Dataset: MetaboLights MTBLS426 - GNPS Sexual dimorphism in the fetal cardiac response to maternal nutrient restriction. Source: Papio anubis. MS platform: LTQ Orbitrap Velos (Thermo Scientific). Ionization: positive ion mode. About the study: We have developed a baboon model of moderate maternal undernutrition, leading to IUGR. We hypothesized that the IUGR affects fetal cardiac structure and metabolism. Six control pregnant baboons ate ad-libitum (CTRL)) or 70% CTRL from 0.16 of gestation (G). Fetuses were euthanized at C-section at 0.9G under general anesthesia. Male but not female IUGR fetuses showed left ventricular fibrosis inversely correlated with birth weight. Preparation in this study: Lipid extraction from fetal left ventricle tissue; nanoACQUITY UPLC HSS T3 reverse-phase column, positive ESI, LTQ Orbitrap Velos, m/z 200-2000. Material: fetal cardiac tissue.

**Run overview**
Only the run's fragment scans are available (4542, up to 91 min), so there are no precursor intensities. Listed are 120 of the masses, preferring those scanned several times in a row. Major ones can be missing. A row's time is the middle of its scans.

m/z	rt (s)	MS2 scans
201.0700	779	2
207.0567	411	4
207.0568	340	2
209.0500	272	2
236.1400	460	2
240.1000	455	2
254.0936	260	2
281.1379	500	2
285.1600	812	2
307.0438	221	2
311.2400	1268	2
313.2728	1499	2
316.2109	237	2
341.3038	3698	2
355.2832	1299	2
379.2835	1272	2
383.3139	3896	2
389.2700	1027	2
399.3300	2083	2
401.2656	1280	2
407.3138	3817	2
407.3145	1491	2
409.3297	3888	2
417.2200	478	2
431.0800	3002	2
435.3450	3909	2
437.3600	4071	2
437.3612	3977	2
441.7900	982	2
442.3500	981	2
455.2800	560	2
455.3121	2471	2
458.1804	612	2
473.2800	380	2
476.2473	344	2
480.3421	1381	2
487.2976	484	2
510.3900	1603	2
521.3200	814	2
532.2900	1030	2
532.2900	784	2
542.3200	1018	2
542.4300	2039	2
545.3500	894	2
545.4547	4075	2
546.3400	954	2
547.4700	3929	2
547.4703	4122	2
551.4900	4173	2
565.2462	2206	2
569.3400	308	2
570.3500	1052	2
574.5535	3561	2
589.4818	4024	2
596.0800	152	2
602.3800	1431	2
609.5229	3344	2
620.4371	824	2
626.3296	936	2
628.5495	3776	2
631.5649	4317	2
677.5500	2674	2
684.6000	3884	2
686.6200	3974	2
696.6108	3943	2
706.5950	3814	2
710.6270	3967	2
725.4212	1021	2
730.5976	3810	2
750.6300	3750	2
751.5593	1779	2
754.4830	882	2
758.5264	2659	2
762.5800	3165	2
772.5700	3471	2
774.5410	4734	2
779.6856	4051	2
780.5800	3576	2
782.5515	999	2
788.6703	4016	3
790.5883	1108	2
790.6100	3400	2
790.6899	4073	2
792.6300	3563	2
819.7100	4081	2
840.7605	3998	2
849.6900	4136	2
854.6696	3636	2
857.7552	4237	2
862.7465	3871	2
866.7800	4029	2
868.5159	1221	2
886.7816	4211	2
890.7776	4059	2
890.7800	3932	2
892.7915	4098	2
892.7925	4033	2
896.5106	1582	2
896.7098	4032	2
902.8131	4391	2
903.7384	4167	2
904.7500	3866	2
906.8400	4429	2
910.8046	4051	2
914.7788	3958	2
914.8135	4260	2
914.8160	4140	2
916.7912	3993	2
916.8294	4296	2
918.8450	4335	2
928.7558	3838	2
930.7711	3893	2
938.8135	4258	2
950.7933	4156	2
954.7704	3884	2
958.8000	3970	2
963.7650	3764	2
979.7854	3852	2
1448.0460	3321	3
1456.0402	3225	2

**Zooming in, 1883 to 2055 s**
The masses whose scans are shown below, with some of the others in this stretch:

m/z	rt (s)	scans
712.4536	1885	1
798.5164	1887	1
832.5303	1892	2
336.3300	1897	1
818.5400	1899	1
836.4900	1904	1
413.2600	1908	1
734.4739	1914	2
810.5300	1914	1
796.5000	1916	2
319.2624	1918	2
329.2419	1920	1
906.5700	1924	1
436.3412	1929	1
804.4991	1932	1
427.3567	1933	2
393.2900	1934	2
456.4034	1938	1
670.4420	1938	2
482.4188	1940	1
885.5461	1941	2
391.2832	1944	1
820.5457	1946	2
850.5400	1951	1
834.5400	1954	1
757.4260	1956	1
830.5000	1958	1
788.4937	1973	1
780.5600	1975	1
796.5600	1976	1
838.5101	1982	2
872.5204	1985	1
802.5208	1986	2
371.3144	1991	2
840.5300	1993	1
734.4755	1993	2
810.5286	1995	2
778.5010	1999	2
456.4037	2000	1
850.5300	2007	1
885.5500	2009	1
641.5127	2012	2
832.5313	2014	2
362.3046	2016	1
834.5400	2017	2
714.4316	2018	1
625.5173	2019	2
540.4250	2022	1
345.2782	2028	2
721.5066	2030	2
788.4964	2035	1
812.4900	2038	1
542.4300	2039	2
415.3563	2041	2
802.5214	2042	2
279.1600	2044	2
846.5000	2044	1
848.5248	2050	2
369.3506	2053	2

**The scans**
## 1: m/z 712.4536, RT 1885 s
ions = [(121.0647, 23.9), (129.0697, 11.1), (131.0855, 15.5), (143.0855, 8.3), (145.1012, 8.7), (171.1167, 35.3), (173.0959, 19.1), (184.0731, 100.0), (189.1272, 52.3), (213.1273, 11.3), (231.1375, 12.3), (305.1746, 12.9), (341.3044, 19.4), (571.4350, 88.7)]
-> Ion formula probably C38H67NO9P+.
Annotated peaks: 121.0647 C8H9O+; 129.0697 C10H9+; 131.0855 C10H11+; 143.0855 C11H11+; 145.1012 C11H13+; 171.1167 C13H15+; 173.0959 C12H13O+; 184.0731 C5H15NO4P+; 189.1272 C13H17O+; 213.1273 C15H17O+; 231.1375 C15H19O2+; 305.1746 C18H25O4+; 341.3044 C21H41O3+; 571.4350 C36H59O5+ loss of C2H8NO4P

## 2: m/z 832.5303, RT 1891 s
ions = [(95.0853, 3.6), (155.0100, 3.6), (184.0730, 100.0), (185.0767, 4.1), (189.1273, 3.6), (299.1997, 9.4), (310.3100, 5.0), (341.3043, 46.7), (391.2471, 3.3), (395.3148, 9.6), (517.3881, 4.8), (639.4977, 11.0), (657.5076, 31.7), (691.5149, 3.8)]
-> [M+H]+ of C43H78NO12P; a weak lead is CCCCCCCCCCCCCCCCCC(=O)OCC(COP(=O)(O)OCCN)OC(=O)CCCC=CCC1C2CC(OO2)C1C=CC(CCCCC)OO or something close to it.
Annotated peaks: 184.0730 C5H15NO4P+; 299.1997 C20H27O2+; 310.3100 C20H40NO+; 341.3043 C21H41O3+; 395.3148 C24H43O4+; 517.3881 C32H53O5+
Candidates for C43H78NO12P [M+H]+, with the chance of each: CCCCCCCCCCCCCCCCCC(=O)OCC(COP(=O)(O)OCCN)OC(=O)CCCC=CCC1C2CC(OO2)C1C=CC(CCCCC)OO 0.07; CCCCCCCCC=CCCCCCCCC(=O)OCC(COP(=O)(O)OCCN)OC(=O)CCCC=CCC1C(O)CC(O)OC1C=CC(O)CCCCC 0.04; none of these 0.89

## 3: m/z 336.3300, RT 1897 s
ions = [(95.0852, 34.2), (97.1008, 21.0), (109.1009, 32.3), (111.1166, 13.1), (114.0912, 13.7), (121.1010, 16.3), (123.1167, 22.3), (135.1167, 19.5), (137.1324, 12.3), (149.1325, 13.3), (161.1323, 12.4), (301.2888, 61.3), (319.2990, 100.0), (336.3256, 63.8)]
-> By mass alone: 135.1167 C10H15+, 123.1167 C9H15+, 121.1010 C9H13+, 111.1166 C8H15+, 109.1009 C8H13+, 97.1008 C7H13+, 95.0852 C7H11+.

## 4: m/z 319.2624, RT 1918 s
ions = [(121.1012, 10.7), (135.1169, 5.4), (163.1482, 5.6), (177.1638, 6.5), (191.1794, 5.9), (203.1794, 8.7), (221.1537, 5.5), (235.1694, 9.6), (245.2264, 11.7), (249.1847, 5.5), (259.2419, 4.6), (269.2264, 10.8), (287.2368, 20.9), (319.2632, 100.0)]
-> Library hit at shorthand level: FA 20:4 methyl ester | C21H34O2 | [M+H]+. Compound class: fatty acid ester.
Annotated peaks: 121.1012 C9H13+ loss of C12H22O2; 135.1169 C10H15+ loss of C11H20O2; 163.1482 C12H19+ loss of C9H16O2; 177.1638 C13H21+ loss of C8H14O2; 191.1794 C14H23+ loss of C7H12O2; 203.1794 C15H23+ loss of C6H12O2; 221.1537 C14H21O2+ loss of C7H14; 235.1694 C15H23O2+ loss of C6H12; 245.2264 C18H29+ loss of C3H6O2; 249.1847 C16H25O2+ loss of C5H10; 259.2419 C19H31+ loss of C2H4O2; 269.2264 C20H29+; 287.2368 C20H31O+ loss of CH4O; 319.2632 C21H35O2+ (precursor)

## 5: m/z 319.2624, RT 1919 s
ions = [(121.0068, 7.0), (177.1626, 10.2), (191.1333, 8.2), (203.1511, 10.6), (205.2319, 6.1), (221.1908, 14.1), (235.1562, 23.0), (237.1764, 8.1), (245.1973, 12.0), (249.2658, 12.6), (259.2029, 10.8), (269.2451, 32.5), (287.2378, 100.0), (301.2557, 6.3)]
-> Ion formula C21H35O2+; adduct and structure open.
Annotated peaks: 177.1626 C13H21+ loss of C8H14O2; 221.1908 C15H25O+ loss of C6H10O; 287.2378 C20H31O+ loss of CH4O

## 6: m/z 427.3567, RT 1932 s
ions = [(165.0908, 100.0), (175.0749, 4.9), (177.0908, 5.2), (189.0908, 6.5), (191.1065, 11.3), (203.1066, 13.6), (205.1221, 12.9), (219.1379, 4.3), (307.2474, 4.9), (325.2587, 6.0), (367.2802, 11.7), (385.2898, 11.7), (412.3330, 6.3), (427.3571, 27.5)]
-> Ion formula C29H47O2+; adduct and structure open. Likely class: Prenol lipids.
Annotated peaks: 165.0908 C10H13O2+; 175.0749 C11H11O2+; 177.0908 C11H13O2+; 189.0908 C12H13O2+; 191.1065 C12H15O2+; 203.1066 C13H15O2+; 205.1221 C13H17O2+; 219.1379 C14H19O2+; 427.3571 C29H47O2+ (precursor)
Candidates for C29H46O2 [M+H]+, with the chance of each: CC(C)=CCCC(C)=CCCC(C)CCCC1(C)CCc2c(C)c(O)c(C)c(C)c2O1 0.48; none of these 0.52

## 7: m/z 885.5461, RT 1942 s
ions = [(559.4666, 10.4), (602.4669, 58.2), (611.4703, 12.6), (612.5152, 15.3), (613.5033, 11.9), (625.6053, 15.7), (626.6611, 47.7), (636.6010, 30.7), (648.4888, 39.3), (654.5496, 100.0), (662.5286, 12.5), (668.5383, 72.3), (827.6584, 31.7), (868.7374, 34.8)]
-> Likely formula C47H81O13P ([M+H]+, ion C47H82O13P+). Likely class: Glycerophospholipids. A better scan would help confirm this.
Annotated peaks: 611.4703 C32H67O10+; 613.5033 C36H69O7+; 648.4888 C39H69O5P+•; 668.5383 C43H72O5+•

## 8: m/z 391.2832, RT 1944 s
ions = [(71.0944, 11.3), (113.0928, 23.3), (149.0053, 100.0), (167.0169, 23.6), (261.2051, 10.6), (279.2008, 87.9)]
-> Ion formula probably C22H40NaO4+. Another ion of the same compound would help confirm this. Some main peaks are unassigned, so the spectrum may be mixed.

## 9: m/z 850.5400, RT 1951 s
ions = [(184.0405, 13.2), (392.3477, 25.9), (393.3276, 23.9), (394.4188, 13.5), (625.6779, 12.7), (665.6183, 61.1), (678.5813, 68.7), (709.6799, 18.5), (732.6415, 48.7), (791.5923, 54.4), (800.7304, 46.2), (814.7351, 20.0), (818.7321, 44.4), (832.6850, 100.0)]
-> Ion formula probably C43H81NO13P+. Another ion of the same compound would help confirm this. Some main peaks are unassigned, so the spectrum may be mixed.

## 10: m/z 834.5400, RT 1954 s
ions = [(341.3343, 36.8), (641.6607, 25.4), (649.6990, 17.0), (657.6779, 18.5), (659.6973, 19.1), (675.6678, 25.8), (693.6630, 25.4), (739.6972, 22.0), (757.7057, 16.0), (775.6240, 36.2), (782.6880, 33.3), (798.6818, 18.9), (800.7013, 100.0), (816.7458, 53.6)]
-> Ion formula probably C43H79NO12P+. What was isolated is the M+2 isotope of that ion.

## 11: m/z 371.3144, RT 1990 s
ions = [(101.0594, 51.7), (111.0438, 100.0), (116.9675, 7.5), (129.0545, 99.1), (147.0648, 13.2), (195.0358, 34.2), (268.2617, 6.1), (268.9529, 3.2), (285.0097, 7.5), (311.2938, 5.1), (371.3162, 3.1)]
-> Likely Di(2-ethylhexyl) adipate, CCCCC(CC)COC(=O)CCCCC(=O)OCC(CC)CCCC (C22H42O4, [M+H]+). Likely class: Fatty Acyls.
Annotated peaks: 101.0594 C5H9O2+; 111.0438 C6H7O2+; 129.0545 C6H9O3+; 147.0648 C6H11O4+; 311.2938 C20H39O2+ loss of C2H4O2; 371.3162 C22H43O4+ (precursor)
Candidates for C22H42O4 [M+H]+, with the chance of each: Di(2-ethylhexyl) adipate, CCCCC(CC)COC(=O)CCCCC(=O)OCC(CC)CCCC 0.77; Dioctyl adipate, CCCCCCCCOC(=O)CCCCC(=O)OCCCCCCCC 0.05; none of these 0.18

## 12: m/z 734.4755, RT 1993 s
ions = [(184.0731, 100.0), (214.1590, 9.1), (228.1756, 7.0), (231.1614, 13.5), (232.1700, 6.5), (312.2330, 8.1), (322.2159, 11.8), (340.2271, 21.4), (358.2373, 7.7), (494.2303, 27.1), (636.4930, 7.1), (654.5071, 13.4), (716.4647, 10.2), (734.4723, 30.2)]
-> Ion formula probably C41H69NO8P+. Likely class: Glycerophospholipids.
Annotated peaks: 184.0731 C5H15NO4P+; 214.1590 C15H20N+; 228.1756 C16H22N+; 231.1614 C15H21NO+•; 232.1700 C15H22NO+; 312.2330 C21H30NO+; 322.2159 C22H28NO+; 340.2271 C22H30NO2+; 358.2373 C22H32NO3+; 494.2303 C25H37NO7P+; 654.5071 C41H68NO5+ loss of HPO3; 716.4647 C41H67NO7P+ loss of H2O; 734.4723 C41H69NO8P+ (precursor)

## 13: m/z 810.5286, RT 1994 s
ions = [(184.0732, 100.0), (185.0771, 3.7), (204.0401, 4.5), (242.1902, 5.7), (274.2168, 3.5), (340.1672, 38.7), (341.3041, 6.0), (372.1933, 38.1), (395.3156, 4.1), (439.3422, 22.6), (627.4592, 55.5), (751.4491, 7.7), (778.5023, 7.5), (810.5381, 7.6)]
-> Ion formula probably C44H77NO10P+. Likely class: Glycerophospholipids.
Annotated peaks: 184.0732 C5H15NO4P+; 242.1902 C17H24N+; 340.1672 C17H27NO4P+; 341.3041 C21H41O3+; 395.3156 C24H43O4+; 439.3422 C26H47O5+; 778.5023 C43H73NO9P+ loss of CH4O

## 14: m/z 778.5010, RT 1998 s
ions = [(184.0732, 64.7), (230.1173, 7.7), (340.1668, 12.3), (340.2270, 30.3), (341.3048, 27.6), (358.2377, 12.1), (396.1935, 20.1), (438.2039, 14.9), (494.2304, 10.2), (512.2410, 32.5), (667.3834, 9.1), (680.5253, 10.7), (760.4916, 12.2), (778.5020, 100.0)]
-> Ion formula probably C43H73NO9P+.
Annotated peaks: 184.0732 C5H15NO4P+; 230.1173 C14H16NO2+; 340.1668 C17H27NO4P+; 340.2270 C22H30NO2+; 341.3048 C21H41O3+; 358.2377 C22H32NO3+; 438.2039 C22H33NO6P+; 494.2304 C25H37NO7P+; 512.2410 C25H39NO8P+; 667.3834 C35H58NO9P+•; 680.5253 C43H70NO5+ loss of H3PO4; 760.4916 C43H71NO8P+ loss of H2O; 778.5020 C43H73NO9P+ (precursor)

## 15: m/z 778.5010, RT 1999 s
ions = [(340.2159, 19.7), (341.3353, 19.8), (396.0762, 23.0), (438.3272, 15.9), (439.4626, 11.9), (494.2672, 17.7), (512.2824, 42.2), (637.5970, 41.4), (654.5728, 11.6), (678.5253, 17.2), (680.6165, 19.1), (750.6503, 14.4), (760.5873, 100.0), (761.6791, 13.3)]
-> Ion formula probably C43H73NO9P+. A better scan would help confirm this.

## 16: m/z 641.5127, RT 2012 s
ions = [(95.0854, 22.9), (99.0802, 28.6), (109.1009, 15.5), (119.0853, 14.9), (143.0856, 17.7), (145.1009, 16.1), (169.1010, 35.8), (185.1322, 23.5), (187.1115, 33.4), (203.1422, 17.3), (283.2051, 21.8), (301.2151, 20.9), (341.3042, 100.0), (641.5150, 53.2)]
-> Likely formula C41H70O6 ([M+H-H2O]+, ion C41H69O5+).
Annotated peaks: 95.0854 C7H11+; 99.0802 C6H11O+; 109.1009 C8H13+; 119.0853 C9H11+; 143.0856 C11H11+; 145.1009 C11H13+; 169.1010 C13H13+; 185.1322 C14H17+; 187.1115 C13H15O+; 203.1422 C14H19O+; 283.2051 C20H27O+; 301.2151 C20H29O2+; 341.3042 C21H41O3+; 641.5150 C41H69O5+ (precursor)

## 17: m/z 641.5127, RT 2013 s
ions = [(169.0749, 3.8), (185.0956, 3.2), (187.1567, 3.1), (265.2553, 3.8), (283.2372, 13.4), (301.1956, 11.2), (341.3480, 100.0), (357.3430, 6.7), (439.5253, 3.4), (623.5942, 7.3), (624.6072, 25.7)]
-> Ion formula C41H69O5+; adduct and structure open. A better scan would help confirm this. Some main peaks are unassigned, so the spectrum may be mixed.

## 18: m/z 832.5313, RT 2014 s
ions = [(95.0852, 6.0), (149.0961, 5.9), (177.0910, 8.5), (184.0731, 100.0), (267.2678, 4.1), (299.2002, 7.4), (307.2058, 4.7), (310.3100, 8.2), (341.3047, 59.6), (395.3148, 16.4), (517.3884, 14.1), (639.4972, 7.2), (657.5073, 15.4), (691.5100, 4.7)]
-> [M+H]+ of C43H78NO12P; a weak lead is CCCCCCCCCCCCCCCCCC(=O)OCC(COP(=O)(O)OCCN)OC(=O)CCCC=CCC1C2CC(OO2)C1C=CC(CCCCC)OO or something close to it.
Annotated peaks: 95.0852 C7H11+; 149.0961 C10H13O+; 177.0910 C11H13O2+; 184.0731 C5H15NO4P+; 267.2678 C18H35O+; 299.2002 C20H27O2+; 307.2058 C22H27O+; 310.3100 C20H40NO+; 341.3047 C21H41O3+; 395.3148 C24H43O4+; 517.3884 C32H53O5+; 691.5100 C41H71O8+ loss of C2H8NO4P
Candidates for C43H78NO12P [M+H]+, with the chance of each: CCCCCCCCCCCCCCCCCC(=O)OCC(COP(=O)(O)OCCN)OC(=O)CCCC=CCC1C2CC(OO2)C1C=CC(CCCCC)OO 0.07; CCCCCCCCC=CCCCCCCCC(=O)OCC(COP(=O)(O)OCCN)OC(=O)CCCC=CCC1C(O)CC(O)OC1C=CC(O)CCCCC 0.04; none of these 0.89

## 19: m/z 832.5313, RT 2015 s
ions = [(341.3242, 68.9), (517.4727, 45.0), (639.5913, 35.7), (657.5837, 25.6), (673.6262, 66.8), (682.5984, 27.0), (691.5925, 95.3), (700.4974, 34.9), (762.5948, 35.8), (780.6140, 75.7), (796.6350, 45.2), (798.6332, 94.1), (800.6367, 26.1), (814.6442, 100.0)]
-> Ion formula probably C43H79NO12P+. A better scan would help confirm this. Some main peaks are unassigned, so the spectrum may be mixed.

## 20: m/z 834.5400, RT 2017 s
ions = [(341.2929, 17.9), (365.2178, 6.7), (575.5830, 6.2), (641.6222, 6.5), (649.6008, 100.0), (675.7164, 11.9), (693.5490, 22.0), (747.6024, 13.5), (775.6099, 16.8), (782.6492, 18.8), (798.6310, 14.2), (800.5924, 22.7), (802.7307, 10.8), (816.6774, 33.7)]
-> Ion formula probably C43H79NO12P+. What was isolated is the M+2 isotope of that ion.

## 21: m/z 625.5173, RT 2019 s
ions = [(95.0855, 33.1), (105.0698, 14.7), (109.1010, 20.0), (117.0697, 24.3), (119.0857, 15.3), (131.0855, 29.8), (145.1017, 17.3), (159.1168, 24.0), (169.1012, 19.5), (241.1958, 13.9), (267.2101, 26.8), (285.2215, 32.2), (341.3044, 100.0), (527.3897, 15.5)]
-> Likely formula C41H70O5 ([M+H-H2O]+, ion C41H69O4+). Likely class: Glycerolipids.
Annotated peaks: 95.0855 C7H11+; 105.0698 C8H9+; 109.1010 C8H13+; 117.0697 C9H9+; 119.0857 C9H11+; 131.0855 C10H11+; 145.1017 C11H13+; 159.1168 C12H15+; 169.1012 C13H13+; 241.1958 C18H25+; 267.2101 C20H27+; 285.2215 C20H29O+; 341.3044 C21H41O3+

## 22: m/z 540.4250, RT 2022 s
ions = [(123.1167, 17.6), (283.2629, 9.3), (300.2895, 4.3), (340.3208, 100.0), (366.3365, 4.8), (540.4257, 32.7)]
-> Likely formula C31H57NO6 ([M+H]+, ion C31H58NO6+). Likely class: Fatty Acyls.
Annotated peaks: 123.1167 C9H15+; 283.2629 C18H35O2+; 300.2895 C18H38NO2+; 340.3208 C21H42NO2+; 366.3365 C23H44NO2+ loss of C8H14O4; 540.4257 C31H58NO6+ (precursor)
Candidates for C31H57NO6 [M+H]+, with the chance of each: CCCCCCCCCCCCCCCC(=O)OCCN1C(C)(C)CC(OC(=O)CCC(=O)O)CC1(C)C (in silico) 0.22; none of these 0.78

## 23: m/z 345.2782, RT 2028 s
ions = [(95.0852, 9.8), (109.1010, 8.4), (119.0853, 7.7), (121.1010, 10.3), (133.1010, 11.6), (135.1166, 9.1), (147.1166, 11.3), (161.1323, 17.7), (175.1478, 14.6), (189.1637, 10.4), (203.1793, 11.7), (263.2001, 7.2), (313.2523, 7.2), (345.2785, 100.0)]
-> Probably FA 22:5 methyl ester, C23H36O2, as [M+H]+.
Annotated peaks: 95.0852 C7H11+; 109.1010 C8H13+; 119.0853 C9H11+; 121.1010 C9H13+; 133.1010 C10H13+; 135.1166 C10H15+; 147.1166 C11H15+ loss of C12H22O2; 161.1323 C12H17+ loss of C11H20O2; 175.1478 C13H19+ loss of C10H18O2; 189.1637 C14H21+ loss of C9H16O2; 203.1793 C15H23+ loss of C8H14O2; 263.2001 C17H27O2+ loss of C6H10; 313.2523 C22H33O+ loss of CH4O; 345.2785 C23H37O2+ (precursor)

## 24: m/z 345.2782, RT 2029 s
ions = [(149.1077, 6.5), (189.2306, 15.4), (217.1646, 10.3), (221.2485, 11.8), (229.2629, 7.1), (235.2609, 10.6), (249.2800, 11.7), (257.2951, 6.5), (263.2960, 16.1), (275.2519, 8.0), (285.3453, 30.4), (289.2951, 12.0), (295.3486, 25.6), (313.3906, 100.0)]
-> Ion formula C23H37O2+; adduct and structure open. A better scan would help confirm this. Some main peaks are unassigned, so the spectrum may be mixed.

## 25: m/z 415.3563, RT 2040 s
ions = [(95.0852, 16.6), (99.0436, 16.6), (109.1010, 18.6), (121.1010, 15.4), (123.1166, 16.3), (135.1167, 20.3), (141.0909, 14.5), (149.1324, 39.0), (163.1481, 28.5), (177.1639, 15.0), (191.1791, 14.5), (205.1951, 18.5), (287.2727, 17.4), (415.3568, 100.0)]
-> Ion formula C28H47O2+; adduct and structure open.
Annotated peaks: 95.0852 C7H11+; 99.0436 C5H7O2+; 109.1010 C8H13+; 121.1010 C9H13+; 123.1166 C9H15+; 135.1167 C10H15+; 141.0909 C8H13O2+; 149.1324 C11H17+; 163.1481 C12H19+; 177.1639 C13H21+; 191.1791 C14H23+; 205.1951 C15H25+; 287.2727 C21H35+ loss of C7H12O2; 415.3568 C28H47O2+ (precursor)

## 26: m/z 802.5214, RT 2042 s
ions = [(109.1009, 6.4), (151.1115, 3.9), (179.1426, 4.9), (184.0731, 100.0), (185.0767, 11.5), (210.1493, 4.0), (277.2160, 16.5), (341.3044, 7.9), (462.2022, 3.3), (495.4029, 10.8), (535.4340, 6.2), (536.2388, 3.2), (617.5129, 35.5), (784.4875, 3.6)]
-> Probably PS 36:3;O, C42H76NO11P, as [M+H]+.
Annotated peaks: 109.1009 C8H13+; 179.1426 C12H19O+; 184.0731 C5H15NO4P+; 210.1493 C12H20NO2+; 277.2160 C18H29O2+; 341.3044 C21H41O3+; 495.4029 C30H55O5+; 535.4340 C33H59O5+; 617.5129 C39H69O5+ loss of C3H8NO6P

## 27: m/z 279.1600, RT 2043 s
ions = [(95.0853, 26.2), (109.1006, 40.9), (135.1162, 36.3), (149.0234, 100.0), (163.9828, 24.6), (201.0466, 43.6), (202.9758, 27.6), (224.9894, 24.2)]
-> Ion formula probably C16H23O4+. A better scan would help confirm this.
Annotated peaks: 95.0853 C7H11+ loss of C9H12O4; 109.1006 C8H13+ loss of C8H10O4; 135.1162 C10H15+ loss of C6H8O4; 149.0234 C8H5O3+ loss of C8H18O
Candidates for C16H22O4 [M+H]+, with the chance of each: Octyl hydrogen phthalate, CCCCCCCCOC(=O)c1ccccc1C(=O)O 0.19; Diisobutyl phthalate, CC(C)COC(=O)c1ccccc1C(=O)OCC(C)C 0.05; Dibutyl phthalate, CCCCOC(=O)c1ccccc1C(=O)OCCCC 0.05; none of these 0.71

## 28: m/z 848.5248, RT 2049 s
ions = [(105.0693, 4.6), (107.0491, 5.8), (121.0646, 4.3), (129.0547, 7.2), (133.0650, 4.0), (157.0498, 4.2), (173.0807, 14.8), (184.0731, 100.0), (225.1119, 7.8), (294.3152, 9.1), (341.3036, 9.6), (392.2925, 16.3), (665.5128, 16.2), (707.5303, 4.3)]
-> By mass alone: 129.0547 C6H9O3+, 107.0491 C7H7O+.

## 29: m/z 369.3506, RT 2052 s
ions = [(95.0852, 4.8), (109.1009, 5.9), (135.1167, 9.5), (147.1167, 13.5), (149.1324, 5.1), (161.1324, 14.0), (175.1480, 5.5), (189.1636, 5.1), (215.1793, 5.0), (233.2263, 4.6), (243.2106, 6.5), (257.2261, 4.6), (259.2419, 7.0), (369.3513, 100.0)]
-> Ion formula C27H45+; adduct and structure open. Likely class: Steroids and steroid derivatives.
Annotated peaks: 95.0852 C7H11+; 109.1009 C8H13+; 135.1167 C10H15+; 147.1167 C11H15+; 149.1324 C11H17+; 161.1324 C12H17+; 175.1480 C13H19+ loss of C14H26; 189.1636 C14H21+ loss of C13H24; 215.1793 C16H23+ loss of C11H22; 233.2263 C17H29+ loss of C10H16; 243.2106 C18H27+ loss of C9H18; 257.2261 C19H29+ loss of C8H16; 259.2419 C19H31+ loss of C8H14; 369.3513 C27H45+ (precursor)

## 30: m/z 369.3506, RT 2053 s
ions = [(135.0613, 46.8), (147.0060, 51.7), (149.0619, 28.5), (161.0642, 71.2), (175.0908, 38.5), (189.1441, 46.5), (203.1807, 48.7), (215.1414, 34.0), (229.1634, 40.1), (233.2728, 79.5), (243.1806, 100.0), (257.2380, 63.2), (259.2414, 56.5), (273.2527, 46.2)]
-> Ion formula C27H45+; adduct and structure open. A better scan would help confirm this. Some main peaks are unassigned, so the spectrum may be mixed.

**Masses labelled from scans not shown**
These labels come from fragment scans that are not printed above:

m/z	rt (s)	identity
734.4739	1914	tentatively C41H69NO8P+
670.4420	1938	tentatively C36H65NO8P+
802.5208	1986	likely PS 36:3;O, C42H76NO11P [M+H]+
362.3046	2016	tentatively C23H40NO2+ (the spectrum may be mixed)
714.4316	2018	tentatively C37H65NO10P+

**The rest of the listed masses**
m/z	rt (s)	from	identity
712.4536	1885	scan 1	tentatively C38H67NO9P+
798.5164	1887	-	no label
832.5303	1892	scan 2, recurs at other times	tentatively CCCCCCCCCCCCCCCCCC(=O)OCC(COP(=O)(O)OCCN)OC(=O)CCCC=CCC1C2CC(OO2)C1C=CC(CCCCC)OO or an isomer, C43H78NO12P [M+H]+ (perhaps background, or a peak's tail)
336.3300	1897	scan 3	no label
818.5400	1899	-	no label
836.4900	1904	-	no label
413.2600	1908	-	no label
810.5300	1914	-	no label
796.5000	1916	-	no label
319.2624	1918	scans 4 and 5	putatively FA 20:4 methyl ester, C21H34O2 [M+H]+
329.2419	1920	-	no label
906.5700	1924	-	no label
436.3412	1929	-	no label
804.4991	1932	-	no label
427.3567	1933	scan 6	C29H47O2+
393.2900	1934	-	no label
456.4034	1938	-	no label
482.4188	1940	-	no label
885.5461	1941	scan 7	probably C47H81O13P [M+H]+
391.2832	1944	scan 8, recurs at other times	tentatively C22H40NaO4+ (the spectrum may be mixed) (perhaps background, or a peak's tail)
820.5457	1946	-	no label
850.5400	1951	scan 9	tentatively C43H81NO13P+ (the spectrum may be mixed)
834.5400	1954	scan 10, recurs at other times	perhaps an isotope peak of C43H79NO12P+ (perhaps background, or a peak's tail)
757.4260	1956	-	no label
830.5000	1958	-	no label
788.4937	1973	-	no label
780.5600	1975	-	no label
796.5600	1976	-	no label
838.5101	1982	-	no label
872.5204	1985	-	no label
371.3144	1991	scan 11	likely Di(2-ethylhexyl) adipate, C22H42O4 [M+H]+, usually a lab contaminant
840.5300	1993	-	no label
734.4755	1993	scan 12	tentatively C41H69NO8P+
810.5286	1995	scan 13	tentatively C44H77NO10P+
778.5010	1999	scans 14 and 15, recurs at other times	tentatively C43H73NO9P+ (perhaps background, or a peak's tail)
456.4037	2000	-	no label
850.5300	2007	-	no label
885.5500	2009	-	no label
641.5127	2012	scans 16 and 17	probably C41H70O6 [M+H-H2O]+
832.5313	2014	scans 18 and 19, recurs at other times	tentatively CCCCCCCCCCCCCCCCCC(=O)OCC(COP(=O)(O)OCCN)OC(=O)CCCC=CCC1C2CC(OO2)C1C=CC(CCCCC)OO or an isomer, C43H78NO12P [M+H]+ (perhaps background, or a peak's tail)
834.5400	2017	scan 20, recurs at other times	perhaps an isotope peak of C43H79NO12P+ (perhaps background, or a peak's tail)
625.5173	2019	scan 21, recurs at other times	probably C41H70O5 [M+H-H2O]+ (perhaps background, or a peak's tail)
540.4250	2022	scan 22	probably C31H57NO6 [M+H]+
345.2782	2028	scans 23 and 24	likely FA 22:5 methyl ester, C23H36O2 [M+H]+
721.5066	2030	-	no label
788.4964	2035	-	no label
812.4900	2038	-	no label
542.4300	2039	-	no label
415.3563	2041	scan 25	C28H47O2+
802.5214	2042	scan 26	likely PS 36:3;O, C42H76NO11P [M+H]+
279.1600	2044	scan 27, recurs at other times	tentatively C16H23O4+ (perhaps background, or a peak's tail)
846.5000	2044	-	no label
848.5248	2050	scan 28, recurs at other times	no label (perhaps background, or a peak's tail)
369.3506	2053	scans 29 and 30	C27H45+